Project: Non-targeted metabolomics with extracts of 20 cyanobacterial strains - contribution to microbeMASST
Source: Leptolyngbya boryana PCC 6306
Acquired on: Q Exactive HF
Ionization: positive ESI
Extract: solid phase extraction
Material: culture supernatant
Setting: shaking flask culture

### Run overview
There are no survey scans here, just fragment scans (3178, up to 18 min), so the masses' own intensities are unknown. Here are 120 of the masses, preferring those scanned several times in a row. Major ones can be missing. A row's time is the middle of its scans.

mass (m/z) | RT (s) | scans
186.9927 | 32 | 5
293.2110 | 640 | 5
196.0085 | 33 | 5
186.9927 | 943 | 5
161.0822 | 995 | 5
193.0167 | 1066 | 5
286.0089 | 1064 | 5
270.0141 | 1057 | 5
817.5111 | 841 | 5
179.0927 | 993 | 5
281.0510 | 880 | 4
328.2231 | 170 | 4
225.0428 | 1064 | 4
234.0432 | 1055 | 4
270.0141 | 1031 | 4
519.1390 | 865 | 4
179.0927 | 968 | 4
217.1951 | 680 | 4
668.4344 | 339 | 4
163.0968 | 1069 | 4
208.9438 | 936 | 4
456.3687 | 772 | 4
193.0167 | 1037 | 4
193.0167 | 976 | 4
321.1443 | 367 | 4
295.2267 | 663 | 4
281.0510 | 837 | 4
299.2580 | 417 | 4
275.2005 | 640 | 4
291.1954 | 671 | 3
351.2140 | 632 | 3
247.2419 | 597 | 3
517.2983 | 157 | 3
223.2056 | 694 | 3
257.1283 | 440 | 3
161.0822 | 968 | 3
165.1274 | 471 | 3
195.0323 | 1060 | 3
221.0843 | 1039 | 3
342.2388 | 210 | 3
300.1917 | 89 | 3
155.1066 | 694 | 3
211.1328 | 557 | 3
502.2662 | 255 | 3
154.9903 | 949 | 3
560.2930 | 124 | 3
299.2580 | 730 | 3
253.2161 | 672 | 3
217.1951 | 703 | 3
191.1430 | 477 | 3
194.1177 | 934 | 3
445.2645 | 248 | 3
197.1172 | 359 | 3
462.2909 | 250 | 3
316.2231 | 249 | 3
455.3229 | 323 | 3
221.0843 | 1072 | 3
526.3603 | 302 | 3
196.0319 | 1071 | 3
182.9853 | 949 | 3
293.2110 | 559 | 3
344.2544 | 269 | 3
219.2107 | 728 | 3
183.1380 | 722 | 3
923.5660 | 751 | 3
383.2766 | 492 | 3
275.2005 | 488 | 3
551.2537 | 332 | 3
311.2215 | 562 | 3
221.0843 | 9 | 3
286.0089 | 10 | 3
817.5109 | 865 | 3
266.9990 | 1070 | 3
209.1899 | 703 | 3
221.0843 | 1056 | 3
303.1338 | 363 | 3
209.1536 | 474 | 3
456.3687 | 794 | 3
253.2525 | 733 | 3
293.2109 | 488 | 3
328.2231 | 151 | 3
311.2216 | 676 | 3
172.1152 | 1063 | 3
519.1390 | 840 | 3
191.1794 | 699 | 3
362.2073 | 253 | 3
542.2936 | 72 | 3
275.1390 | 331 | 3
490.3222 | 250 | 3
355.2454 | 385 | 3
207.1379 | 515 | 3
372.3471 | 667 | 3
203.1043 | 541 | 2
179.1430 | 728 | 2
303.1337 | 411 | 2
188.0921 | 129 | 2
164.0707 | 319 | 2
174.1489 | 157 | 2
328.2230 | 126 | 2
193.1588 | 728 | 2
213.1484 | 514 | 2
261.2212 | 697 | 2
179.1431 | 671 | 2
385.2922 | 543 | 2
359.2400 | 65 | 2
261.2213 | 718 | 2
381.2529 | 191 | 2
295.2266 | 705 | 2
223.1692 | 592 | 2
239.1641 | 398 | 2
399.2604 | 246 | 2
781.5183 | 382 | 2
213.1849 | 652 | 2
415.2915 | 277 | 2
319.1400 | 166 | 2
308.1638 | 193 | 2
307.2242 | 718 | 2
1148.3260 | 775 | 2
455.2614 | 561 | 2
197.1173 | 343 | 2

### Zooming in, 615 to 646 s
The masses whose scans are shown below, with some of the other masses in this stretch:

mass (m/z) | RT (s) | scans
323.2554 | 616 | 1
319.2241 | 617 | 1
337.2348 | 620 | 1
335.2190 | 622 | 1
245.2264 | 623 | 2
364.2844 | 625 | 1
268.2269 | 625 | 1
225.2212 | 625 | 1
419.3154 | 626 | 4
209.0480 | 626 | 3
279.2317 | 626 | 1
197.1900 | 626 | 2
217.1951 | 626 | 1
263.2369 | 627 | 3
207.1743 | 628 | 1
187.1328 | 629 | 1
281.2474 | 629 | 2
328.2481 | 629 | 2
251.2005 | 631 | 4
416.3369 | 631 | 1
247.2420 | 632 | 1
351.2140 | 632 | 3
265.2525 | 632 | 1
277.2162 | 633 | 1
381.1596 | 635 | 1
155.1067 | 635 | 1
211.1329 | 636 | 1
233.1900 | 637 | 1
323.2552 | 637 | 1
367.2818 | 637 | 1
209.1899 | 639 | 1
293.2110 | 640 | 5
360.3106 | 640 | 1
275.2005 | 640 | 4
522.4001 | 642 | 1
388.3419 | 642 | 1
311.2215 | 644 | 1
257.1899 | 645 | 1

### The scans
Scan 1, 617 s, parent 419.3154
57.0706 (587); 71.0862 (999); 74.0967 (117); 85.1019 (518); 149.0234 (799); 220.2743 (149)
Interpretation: Small ions: 149.0234 C8H5O3+, 85.1019 C6H13+, 74.0967 C4H12N+, 71.0862 C5H11+. Often a marker: 149.0234 (phthalate); isomers are possible.

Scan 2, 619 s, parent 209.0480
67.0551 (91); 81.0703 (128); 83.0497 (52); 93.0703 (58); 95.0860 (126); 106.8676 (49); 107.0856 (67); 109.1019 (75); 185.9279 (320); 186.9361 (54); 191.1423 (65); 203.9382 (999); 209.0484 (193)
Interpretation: Reads as inorganic or metal-containing ion. Estimated probability 0.80.

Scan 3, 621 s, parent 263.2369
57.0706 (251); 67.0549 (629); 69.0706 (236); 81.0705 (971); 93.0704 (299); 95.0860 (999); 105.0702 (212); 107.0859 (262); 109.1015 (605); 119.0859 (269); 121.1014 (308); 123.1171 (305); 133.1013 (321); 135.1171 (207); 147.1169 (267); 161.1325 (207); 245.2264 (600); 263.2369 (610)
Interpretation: Ion formula C18H31O+; adduct and structure open. Estimated probability 1.00. Class: Fatty Acyls.
Peaks: 57.0706 C4H9+ | 67.0549 C5H7+ (loss of C13H24O) | 69.0706 C5H9+ (loss of C13H22O) | 81.0705 C6H9+ (loss of C12H22O) | 93.0704 C7H9+ (loss of C11H22O) | 95.0860 C7H11+ (loss of C11H20O) | 105.0702 C8H9+ (loss of C10H22O) | 107.0859 C8H11+ (loss of C10H20O) | 109.1015 C8H13+ (loss of C10H18O) | 119.0859 C9H11+ (loss of C9H20O) | 121.1014 C9H13+ (loss of C9H18O) | 123.1171 C9H15+ (loss of C9H16O) | 133.1013 C10H13+ (loss of C8H18O) | 135.1171 C10H15+ (loss of C8H16O) | 147.1169 C11H15+ (loss of C7H16O) | 161.1325 C12H17+ (loss of C6H14O) | 245.2264 C18H29+ (loss of H2O) | 263.2369 C18H31O+ (precursor)

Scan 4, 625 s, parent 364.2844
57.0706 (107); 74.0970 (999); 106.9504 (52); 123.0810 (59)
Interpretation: Ion formula C22H38NO3+; adduct and structure open. Estimated probability 0.93.
Peaks: 57.0706 C4H9+ | 74.0970 C4H12N+ | 123.0810 C8H11O+

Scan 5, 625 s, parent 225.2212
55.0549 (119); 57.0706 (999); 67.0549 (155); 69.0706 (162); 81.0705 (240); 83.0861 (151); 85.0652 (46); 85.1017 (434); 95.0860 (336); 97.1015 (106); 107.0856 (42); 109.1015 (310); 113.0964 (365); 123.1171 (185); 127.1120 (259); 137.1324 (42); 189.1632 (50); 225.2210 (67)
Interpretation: Ion formula C15H29O+; adduct and structure open. Estimated probability 1.00. Class: Fatty Acyls.
Peaks: 55.0549 C4H7+ (loss of C11H22O) | 57.0706 C4H9+ (loss of C11H20O) | 67.0549 C5H7+ (loss of C10H22O) | 69.0706 C5H9+ (loss of C10H20O) | 81.0705 C6H9+ (loss of C9H20O) | 83.0861 C6H11+ (loss of C9H18O) | 85.0652 C5H9O+ (loss of C10H20) | 85.1017 C6H13+ (loss of C9H16O) | 95.0860 C7H11+ (loss of C8H18O) | 97.1015 C7H13+ (loss of C8H16O) | 107.0856 C8H11+ | 109.1015 C8H13+ (loss of C7H16O) | 113.0964 C7H13O+ (loss of C8H16) | 123.1171 C9H15+ (loss of C6H14O) | 127.1120 C8H15O+ (loss of C7H14) | 137.1324 C10H17+ (loss of C5H12O) | 225.2210 C15H29O+ (precursor)

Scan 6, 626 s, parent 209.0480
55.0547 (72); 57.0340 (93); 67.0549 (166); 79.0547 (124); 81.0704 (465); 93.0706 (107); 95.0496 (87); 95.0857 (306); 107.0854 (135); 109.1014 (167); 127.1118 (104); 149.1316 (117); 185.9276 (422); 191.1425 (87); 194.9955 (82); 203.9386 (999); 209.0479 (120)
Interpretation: Reads as inorganic or metal-containing ion. A better scan would help confirm this. Estimated probability 0.78.

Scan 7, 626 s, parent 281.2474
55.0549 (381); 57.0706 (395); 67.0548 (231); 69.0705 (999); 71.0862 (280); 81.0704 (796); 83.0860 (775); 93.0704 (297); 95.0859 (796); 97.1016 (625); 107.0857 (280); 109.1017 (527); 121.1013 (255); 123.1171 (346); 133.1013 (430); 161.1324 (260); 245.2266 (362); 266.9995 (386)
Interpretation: Ion formula C18H33O2+; adduct and structure open. Estimated probability 1.00. Class: Fatty Acyls.
Peaks: 55.0549 C4H7+ | 57.0706 C4H9+ | 67.0548 C5H7+ | 69.0705 C5H9+ | 71.0862 C5H11+ | 81.0704 C6H9+ | 83.0860 C6H11+ (loss of C12H22O2) | 93.0704 C7H9+ (loss of C11H24O2) | 95.0859 C7H11+ (loss of C11H22O2) | 97.1016 C7H13+ (loss of C11H20O2) | 107.0857 C8H11+ (loss of C10H22O2) | 109.1017 C8H13+ (loss of C10H20O2) | 121.1013 C9H13+ (loss of C9H20O2) | 123.1171 C9H15+ (loss of C9H18O2) | 133.1013 C10H13+ | 245.2266 C18H29+ (loss of 2 H2O)

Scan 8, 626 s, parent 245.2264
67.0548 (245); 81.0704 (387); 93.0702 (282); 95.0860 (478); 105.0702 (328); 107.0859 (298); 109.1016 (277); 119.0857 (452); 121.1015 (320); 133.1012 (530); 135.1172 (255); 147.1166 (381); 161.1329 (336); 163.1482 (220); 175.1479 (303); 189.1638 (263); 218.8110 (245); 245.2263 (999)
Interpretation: Ion formula C18H29+; adduct and structure open. Estimated probability 1.00.
Peaks: 67.0548 C5H7+ (loss of C13H22) | 81.0704 C6H9+ (loss of C12H20) | 93.0702 C7H9+ (loss of C11H20) | 95.0860 C7H11+ (loss of C11H18) | 105.0702 C8H9+ (loss of C10H20) | 107.0859 C8H11+ (loss of C10H18) | 109.1016 C8H13+ (loss of C10H16) | 119.0857 C9H11+ (loss of C9H18) | 121.1015 C9H13+ (loss of C9H16) | 133.1012 C10H13+ (loss of C8H16) | 135.1172 C10H15+ (loss of C8H14) | 147.1166 C11H15+ (loss of C7H14) | 161.1329 C12H17+ (loss of C6H12) | 163.1482 C12H19+ (loss of C6H10) | 175.1479 C13H19+ (loss of C5H10) | 189.1638 C14H21+ (loss of C4H8) | 245.2263 C18H29+ (precursor)

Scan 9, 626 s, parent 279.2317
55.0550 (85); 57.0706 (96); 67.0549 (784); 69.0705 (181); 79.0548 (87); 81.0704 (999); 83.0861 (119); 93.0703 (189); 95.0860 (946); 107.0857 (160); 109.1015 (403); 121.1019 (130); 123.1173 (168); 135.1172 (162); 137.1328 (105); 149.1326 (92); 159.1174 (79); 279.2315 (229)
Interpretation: Ion formula C18H31O2+; adduct and structure open. Estimated probability 1.00. Class: Fatty Acyls.
Peaks: 55.0550 C4H7+ | 57.0706 C4H9+ | 67.0549 C5H7+ | 69.0705 C5H9+ | 79.0548 C6H7+ | 81.0704 C6H9+ (loss of C12H22O2) | 83.0861 C6H11+ (loss of C12H20O2) | 93.0703 C7H9+ (loss of C11H22O2) | 95.0860 C7H11+ (loss of C11H20O2) | 107.0857 C8H11+ (loss of C10H20O2) | 109.1015 C8H13+ (loss of C10H18O2) | 121.1019 C9H13+ (loss of C9H18O2) | 123.1173 C9H15+ (loss of C9H16O2) | 135.1172 C10H15+ (loss of C8H16O2) | 137.1328 C10H17+ (loss of C8H14O2) | 149.1326 C11H17+ (loss of C7H14O2) | 279.2315 C18H31O2+ (precursor)

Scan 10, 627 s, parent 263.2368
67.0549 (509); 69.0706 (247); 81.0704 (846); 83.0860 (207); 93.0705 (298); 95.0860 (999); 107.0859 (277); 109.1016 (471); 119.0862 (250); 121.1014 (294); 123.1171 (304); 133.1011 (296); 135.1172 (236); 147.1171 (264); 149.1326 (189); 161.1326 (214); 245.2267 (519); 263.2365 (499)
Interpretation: Ion formula C18H31O+; adduct and structure open. Estimated probability 1.00. Class: Fatty Acyls.
Peaks: 67.0549 C5H7+ (loss of C13H24O) | 69.0706 C5H9+ (loss of C13H22O) | 81.0704 C6H9+ (loss of C12H22O) | 83.0860 C6H11+ (loss of C12H20O) | 93.0705 C7H9+ (loss of C11H22O) | 95.0860 C7H11+ (loss of C11H20O) | 107.0859 C8H11+ (loss of C10H20O) | 109.1016 C8H13+ (loss of C10H18O) | 119.0862 C9H11+ (loss of C9H20O) | 121.1014 C9H13+ (loss of C9H18O) | 123.1171 C9H15+ (loss of C9H16O) | 133.1011 C10H13+ (loss of C8H18O) | 135.1172 C10H15+ (loss of C8H16O) | 147.1171 C11H15+ (loss of C7H16O) | 149.1326 C11H17+ (loss of C7H14O) | 161.1326 C12H17+ (loss of C6H14O) | 245.2267 C18H29+ (loss of H2O) | 263.2365 C18H31O+ (precursor)

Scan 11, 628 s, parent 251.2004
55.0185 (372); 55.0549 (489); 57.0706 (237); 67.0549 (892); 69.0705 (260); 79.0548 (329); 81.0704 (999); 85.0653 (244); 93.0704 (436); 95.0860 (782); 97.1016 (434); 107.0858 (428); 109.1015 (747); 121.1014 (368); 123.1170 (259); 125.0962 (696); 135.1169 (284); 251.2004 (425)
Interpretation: Ion formula C16H27O2+; adduct and structure open. Estimated probability 1.00.
Peaks: 55.0185 C3H3O+ (loss of C13H24O) | 55.0549 C4H7+ (loss of C12H20O2) | 57.0706 C4H9+ (loss of C12H18O2) | 67.0549 C5H7+ (loss of C11H20O2) | 69.0705 C5H9+ (loss of C11H18O2) | 79.0548 C6H7+ (loss of C10H20O2) | 81.0704 C6H9+ (loss of C10H18O2) | 85.0653 C5H9O+ (loss of C11H18O) | 93.0704 C7H9+ (loss of C9H18O2) | 95.0860 C7H11+ (loss of C9H16O2) | 97.1016 C7H13+ (loss of C9H14O2) | 107.0858 C8H11+ (loss of C8H16O2) | 109.1015 C8H13+ (loss of C8H14O2) | 121.1014 C9H13+ (loss of C7H14O2) | 123.1170 C9H15+ (loss of C7H12O2) | 125.0962 C8H13O+ (loss of C8H14O) | 135.1169 C10H15+ (loss of C6H12O2) | 251.2004 C16H27O2+ (precursor)

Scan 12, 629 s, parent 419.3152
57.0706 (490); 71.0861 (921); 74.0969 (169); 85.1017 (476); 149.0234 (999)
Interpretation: Small ions: 149.0234 C8H5O3+, 85.1017 C6H13+, 74.0969 C4H12N+, 71.0861 C5H11+. Often a marker: 149.0234 (phthalate); isomers are possible.

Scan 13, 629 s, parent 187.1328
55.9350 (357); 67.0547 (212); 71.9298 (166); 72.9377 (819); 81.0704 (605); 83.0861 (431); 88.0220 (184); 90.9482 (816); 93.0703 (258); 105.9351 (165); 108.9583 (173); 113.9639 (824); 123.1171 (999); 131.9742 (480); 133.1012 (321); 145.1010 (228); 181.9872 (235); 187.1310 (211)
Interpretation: Ion formula C10H19O3+; adduct and structure open. Much of the strong signal is not assigned to this ion.

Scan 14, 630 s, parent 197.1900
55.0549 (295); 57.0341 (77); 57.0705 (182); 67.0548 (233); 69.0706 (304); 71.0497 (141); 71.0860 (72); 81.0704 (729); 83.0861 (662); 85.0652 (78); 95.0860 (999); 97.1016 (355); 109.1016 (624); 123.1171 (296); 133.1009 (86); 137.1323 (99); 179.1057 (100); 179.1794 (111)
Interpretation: Ion formula C13H25O+; adduct and structure open. Estimated probability 0.92.
Peaks: 55.0549 C4H7+ (loss of C9H18O) | 57.0341 C3H5O+ (loss of C10H20) | 57.0705 C4H9+ (loss of C9H16O) | 67.0548 C5H7+ (loss of C8H18O) | 69.0706 C5H9+ (loss of C8H16O) | 71.0497 C4H7O+ (loss of C9H18) | 71.0860 C5H11+ (loss of C8H14O) | 81.0704 C6H9+ (loss of C7H16O) | 83.0861 C6H11+ (loss of C7H14O) | 85.0652 C5H9O+ (loss of C8H16) | 95.0860 C7H11+ (loss of C6H14O) | 97.1016 C7H13+ (loss of C6H12O) | 109.1016 C8H13+ (loss of C5H12O) | 123.1171 C9H15+ (loss of C4H10O) | 137.1323 C10H17+ (loss of C3H8O) | 179.1794 C13H23+ (loss of H2O)

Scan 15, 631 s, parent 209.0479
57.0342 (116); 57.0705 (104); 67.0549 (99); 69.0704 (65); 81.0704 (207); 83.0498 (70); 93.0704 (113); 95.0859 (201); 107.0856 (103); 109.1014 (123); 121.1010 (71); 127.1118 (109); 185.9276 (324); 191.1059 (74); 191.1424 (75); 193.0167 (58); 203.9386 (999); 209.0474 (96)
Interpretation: Reads as inorganic or metal-containing ion. Estimated probability 0.80.

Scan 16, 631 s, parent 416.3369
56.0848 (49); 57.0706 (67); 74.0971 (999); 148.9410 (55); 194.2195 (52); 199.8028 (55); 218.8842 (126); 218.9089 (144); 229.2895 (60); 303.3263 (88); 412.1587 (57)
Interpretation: Tentative composition C23H46NO5+. Estimated probability 0.73.
Peaks: 57.0706 C4H9+ | 74.0971 C4H12N+

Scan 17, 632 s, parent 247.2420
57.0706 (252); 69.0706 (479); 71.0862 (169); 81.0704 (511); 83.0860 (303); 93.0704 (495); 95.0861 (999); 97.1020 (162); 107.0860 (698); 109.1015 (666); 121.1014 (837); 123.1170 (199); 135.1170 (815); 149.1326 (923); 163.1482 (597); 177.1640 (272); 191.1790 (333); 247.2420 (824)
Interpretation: Ion formula C18H31+; adduct and structure open. Estimated probability 1.00.
Peaks: 57.0706 C4H9+ (loss of C14H22) | 69.0706 C5H9+ (loss of C13H22) | 71.0862 C5H11+ (loss of C13H20) | 81.0704 C6H9+ (loss of C12H22) | 83.0860 C6H11+ (loss of C12H20) | 93.0704 C7H9+ (loss of C11H22) | 95.0861 C7H11+ (loss of C11H20) | 97.1020 C7H13+ (loss of C11H18) | 107.0860 C8H11+ (loss of C10H20) | 109.1015 C8H13+ (loss of C10H18) | 121.1014 C9H13+ (loss of C9H18) | 123.1170 C9H15+ (loss of C9H16) | 135.1170 C10H15+ (loss of C8H16) | 149.1326 C11H17+ (loss of C7H14) | 163.1482 C12H19+ (loss of C6H12) | 177.1640 C13H21+ (loss of C5H10) | 191.1790 C14H23+ (loss of C4H8) | 247.2420 C18H31+ (precursor)

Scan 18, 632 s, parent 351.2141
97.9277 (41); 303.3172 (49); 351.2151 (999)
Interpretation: Ion formula C18H32NaO5+; adduct and structure open. Another ion of the same compound would help confirm this.

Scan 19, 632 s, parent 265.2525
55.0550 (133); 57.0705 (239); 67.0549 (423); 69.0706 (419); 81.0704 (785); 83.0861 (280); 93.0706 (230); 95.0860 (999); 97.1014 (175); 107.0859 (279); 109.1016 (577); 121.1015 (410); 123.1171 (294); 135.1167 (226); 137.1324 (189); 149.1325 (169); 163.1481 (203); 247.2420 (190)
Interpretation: Ion formula C18H33O+; adduct and structure open. Estimated probability 1.00.
Peaks: 55.0550 C4H7+ | 57.0705 C4H9+ | 67.0549 C5H7+ (loss of C13H26O) | 69.0706 C5H9+ (loss of C13H24O) | 81.0704 C6H9+ (loss of C12H24O) | 83.0861 C6H11+ (loss of C12H22O) | 93.0706 C7H9+ (loss of C11H24O) | 95.0860 C7H11+ (loss of C11H22O) | 97.1014 C7H13+ (loss of C11H20O) | 107.0859 C8H11+ (loss of C10H22O) | 109.1016 C8H13+ (loss of C10H20O) | 121.1015 C9H13+ (loss of C9H20O) | 123.1171 C9H15+ (loss of C9H18O) | 135.1167 C10H15+ (loss of C8H18O) | 137.1324 C10H17+ (loss of C8H16O) | 149.1325 C11H17+ (loss of C7H16O) | 163.1481 C12H19+ (loss of C6H14O) | 247.2420 C18H31+ (loss of H2O)

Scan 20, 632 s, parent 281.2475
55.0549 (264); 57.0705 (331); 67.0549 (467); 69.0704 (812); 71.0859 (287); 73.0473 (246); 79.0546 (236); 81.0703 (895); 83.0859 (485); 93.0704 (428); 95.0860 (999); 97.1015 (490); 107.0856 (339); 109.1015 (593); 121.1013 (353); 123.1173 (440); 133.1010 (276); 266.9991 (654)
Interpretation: Ion formula C18H33O2+; adduct and structure open. Estimated probability 1.00. Class: Fatty Acyls.
Peaks: 55.0549 C4H7+ | 57.0705 C4H9+ | 67.0549 C5H7+ | 69.0704 C5H9+ | 71.0859 C5H11+ | 79.0546 C6H7+ | 81.0703 C6H9+ | 83.0859 C6H11+ (loss of C12H22O2) | 93.0704 C7H9+ (loss of C11H24O2) | 95.0860 C7H11+ (loss of C11H22O2) | 97.1015 C7H13+ (loss of C11H20O2) | 107.0856 C8H11+ (loss of C10H22O2) | 109.1015 C8H13+ (loss of C10H20O2) | 121.1013 C9H13+ (loss of C9H20O2) | 123.1173 C9H15+ (loss of C9H18O2) | 133.1010 C10H13+

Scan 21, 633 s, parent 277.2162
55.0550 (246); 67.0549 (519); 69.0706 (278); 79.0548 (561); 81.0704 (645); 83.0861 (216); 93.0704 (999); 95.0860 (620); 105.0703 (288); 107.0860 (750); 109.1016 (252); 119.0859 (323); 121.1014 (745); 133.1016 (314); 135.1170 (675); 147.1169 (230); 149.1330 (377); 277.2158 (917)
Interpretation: Ion formula C18H29O2+; adduct and structure open. Estimated probability 1.00.
Peaks: 55.0550 C4H7+ | 67.0549 C5H7+ | 69.0706 C5H9+ | 79.0548 C6H7+ (loss of C12H22O2) | 81.0704 C6H9+ (loss of C12H20O2) | 83.0861 C6H11+ (loss of C12H18O2) | 93.0704 C7H9+ (loss of C11H20O2) | 95.0860 C7H11+ (loss of C11H18O2) | 105.0703 C8H9+ (loss of C10H20O2) | 107.0860 C8H11+ (loss of C10H18O2) | 109.1016 C8H13+ (loss of C10H16O2) | 119.0859 C9H11+ (loss of C9H18O2) | 121.1014 C9H13+ (loss of C9H16O2) | 133.1016 C10H13+ (loss of C8H16O2) | 135.1170 C10H15+ (loss of C8H14O2) | 147.1169 C11H15+ (loss of C7H14O2) | 149.1330 C11H17+ (loss of C7H12O2) | 277.2158 C18H29O2+ (precursor)

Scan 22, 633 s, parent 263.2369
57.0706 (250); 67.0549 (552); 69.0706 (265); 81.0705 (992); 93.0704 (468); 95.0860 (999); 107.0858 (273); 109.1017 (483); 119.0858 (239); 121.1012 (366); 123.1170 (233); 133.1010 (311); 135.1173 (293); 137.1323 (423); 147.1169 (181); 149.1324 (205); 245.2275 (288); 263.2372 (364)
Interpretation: Ion formula C18H31O+; adduct and structure open. Estimated probability 1.00. Class: Fatty Acyls.
Peaks: 57.0706 C4H9+ | 67.0549 C5H7+ (loss of C13H24O) | 69.0706 C5H9+ (loss of C13H22O) | 81.0705 C6H9+ (loss of C12H22O) | 93.0704 C7H9+ (loss of C11H22O) | 95.0860 C7H11+ (loss of C11H20O) | 107.0858 C8H11+ (loss of C10H20O) | 109.1017 C8H13+ (loss of C10H18O) | 119.0858 C9H11+ (loss of C9H20O) | 121.1012 C9H13+ (loss of C9H18O) | 123.1170 C9H15+ (loss of C9H16O) | 133.1010 C10H13+ (loss of C8H18O) | 135.1173 C10H15+ (loss of C8H16O) | 137.1323 C10H17+ (loss of C8H14O) | 147.1169 C11H15+ (loss of C7H16O) | 149.1324 C11H17+ (loss of C7H14O) | 245.2275 C18H29+ (loss of H2O) | 263.2372 C18H31O+ (precursor)

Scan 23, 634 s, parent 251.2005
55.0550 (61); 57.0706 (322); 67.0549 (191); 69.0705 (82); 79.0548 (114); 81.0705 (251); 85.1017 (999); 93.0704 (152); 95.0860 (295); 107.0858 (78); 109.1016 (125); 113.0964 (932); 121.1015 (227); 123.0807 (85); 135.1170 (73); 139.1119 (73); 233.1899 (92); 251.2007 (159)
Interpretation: Ion formula C16H27O2+; adduct and structure open. Estimated probability 1.00.
Peaks: 55.0550 C4H7+ (loss of C12H20O2) | 57.0706 C4H9+ (loss of C12H18O2) | 67.0549 C5H7+ (loss of C11H20O2) | 69.0705 C5H9+ (loss of C11H18O2) | 79.0548 C6H7+ (loss of C10H20O2) | 81.0705 C6H9+ (loss of C10H18O2) | 85.1017 C6H13+ (loss of C10H14O2) | 93.0704 C7H9+ (loss of C9H18O2) | 95.0860 C7H11+ (loss of C9H16O2) | 107.0858 C8H11+ (loss of C8H16O2) | 109.1016 C8H13+ (loss of C8H14O2) | 113.0964 C7H13O+ (loss of C9H14O) | 121.1015 C9H13+ (loss of C7H14O2) | 123.0807 C8H11O+ (loss of C8H16O) | 135.1170 C10H15+ (loss of C6H12O2) | 139.1119 C9H15O+ (loss of C7H12O) | 233.1899 C16H25O+ (loss of H2O) | 251.2007 C16H27O2+ (precursor)

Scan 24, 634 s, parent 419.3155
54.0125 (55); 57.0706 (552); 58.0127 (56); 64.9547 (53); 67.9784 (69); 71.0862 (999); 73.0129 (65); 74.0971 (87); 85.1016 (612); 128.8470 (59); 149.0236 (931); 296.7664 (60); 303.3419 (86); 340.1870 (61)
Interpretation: Formula candidates: C26H43O4+, score 0.79. Top candidate: [M+H]+ of C26H42O4. If C26H43O4+: assigned product ions: 149.0236 C8H5O3+, 85.1016 C6H13+, 71.0862 C5H11+, 57.0706 C4H9+.

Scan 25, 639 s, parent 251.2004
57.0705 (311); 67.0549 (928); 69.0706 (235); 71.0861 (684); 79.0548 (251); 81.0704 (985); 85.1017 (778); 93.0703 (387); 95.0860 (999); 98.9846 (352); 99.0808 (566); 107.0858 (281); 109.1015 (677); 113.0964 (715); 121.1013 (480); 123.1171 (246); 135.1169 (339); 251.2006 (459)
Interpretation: Ion formula C16H27O2+; adduct and structure open. Estimated probability 1.00.
Peaks: 57.0705 C4H9+ (loss of C12H18O2) | 67.0549 C5H7+ (loss of C11H20O2) | 69.0706 C5H9+ (loss of C11H18O2) | 71.0861 C5H11+ (loss of C11H16O2) | 79.0548 C6H7+ (loss of C10H20O2) | 81.0704 C6H9+ (loss of C10H18O2) | 85.1017 C6H13+ (loss of C10H14O2) | 93.0703 C7H9+ (loss of C9H18O2) | 95.0860 C7H11+ (loss of C9H16O2) | 99.0808 C6H11O+ (loss of C10H16O) | 107.0858 C8H11+ (loss of C8H16O2) | 109.1015 C8H13+ (loss of C8H14O2) | 113.0964 C7H13O+ (loss of C9H14O) | 121.1013 C9H13+ (loss of C7H14O2) | 123.1171 C9H15+ (loss of C7H12O2) | 135.1169 C10H15+ (loss of C6H12O2) | 251.2006 C16H27O2+ (precursor)

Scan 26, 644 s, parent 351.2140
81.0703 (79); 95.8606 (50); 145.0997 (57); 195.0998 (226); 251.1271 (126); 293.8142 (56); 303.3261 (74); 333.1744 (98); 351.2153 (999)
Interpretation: Tentative composition C18H32NaO5+. Another ion of the same compound would help confirm this. Estimated probability 0.85.
Peaks: 81.0703 C6H9+ | 195.0998 C9H16NaO3+ (loss of C9H16O2) | 251.1271 C12H20NaO4+ (loss of C6H12O) | 351.2153 C18H32NaO5+ (precursor)

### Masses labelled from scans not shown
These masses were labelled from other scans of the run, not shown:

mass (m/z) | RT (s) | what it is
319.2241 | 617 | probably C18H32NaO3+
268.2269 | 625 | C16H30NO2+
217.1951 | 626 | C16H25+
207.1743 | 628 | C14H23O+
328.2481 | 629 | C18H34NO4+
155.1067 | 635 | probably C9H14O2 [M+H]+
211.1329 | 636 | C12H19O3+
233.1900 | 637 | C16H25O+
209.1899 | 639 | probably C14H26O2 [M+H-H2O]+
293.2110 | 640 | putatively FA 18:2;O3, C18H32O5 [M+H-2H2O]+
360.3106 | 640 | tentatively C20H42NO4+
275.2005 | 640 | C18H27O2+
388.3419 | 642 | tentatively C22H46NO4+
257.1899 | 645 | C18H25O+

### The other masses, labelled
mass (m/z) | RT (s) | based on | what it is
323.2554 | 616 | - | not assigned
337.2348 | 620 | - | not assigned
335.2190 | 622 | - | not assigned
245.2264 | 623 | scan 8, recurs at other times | C18H29+ (perhaps background, or a peak's tail)
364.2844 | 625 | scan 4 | C22H38NO3+
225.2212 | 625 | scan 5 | C15H29O+
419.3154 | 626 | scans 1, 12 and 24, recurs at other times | not assigned (perhaps background, or a peak's tail)
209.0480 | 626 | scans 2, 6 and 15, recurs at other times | probably an inorganic or metal-containing ion (perhaps background, or a peak's tail)
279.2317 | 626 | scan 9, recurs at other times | C18H31O2+ (perhaps background, or a peak's tail)
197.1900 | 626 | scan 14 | C13H25O+
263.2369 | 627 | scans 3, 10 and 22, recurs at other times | C18H31O+ (perhaps background, or a peak's tail)
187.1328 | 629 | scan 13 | probably C10H19O3+ (the spectrum may be mixed)
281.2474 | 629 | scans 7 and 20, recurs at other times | C18H33O2+ (perhaps background, or a peak's tail)
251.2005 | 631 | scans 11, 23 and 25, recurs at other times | C16H27O2+ (perhaps background, or a peak's tail)
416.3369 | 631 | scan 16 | tentatively C23H46NO5+
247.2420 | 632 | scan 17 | C18H31+
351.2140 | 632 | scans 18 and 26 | probably C18H32NaO5+
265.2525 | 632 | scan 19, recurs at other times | C18H33O+ (perhaps background, or a peak's tail)
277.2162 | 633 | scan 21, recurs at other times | C18H29O2+ (perhaps background, or a peak's tail)
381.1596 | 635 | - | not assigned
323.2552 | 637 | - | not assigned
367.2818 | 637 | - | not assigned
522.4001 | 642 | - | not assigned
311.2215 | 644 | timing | probably [M+H-H2O]+ of the molecule that gives 293.2110 (putatively FA 18:2;O3)

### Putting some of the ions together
- At 640 s, 2 masses probably come from one molecule, putatively FA 18:2;O3 (C18H32O5): 293.2110 [M+H-2H2O]+ and 311.2215 [M+H-H2O]+.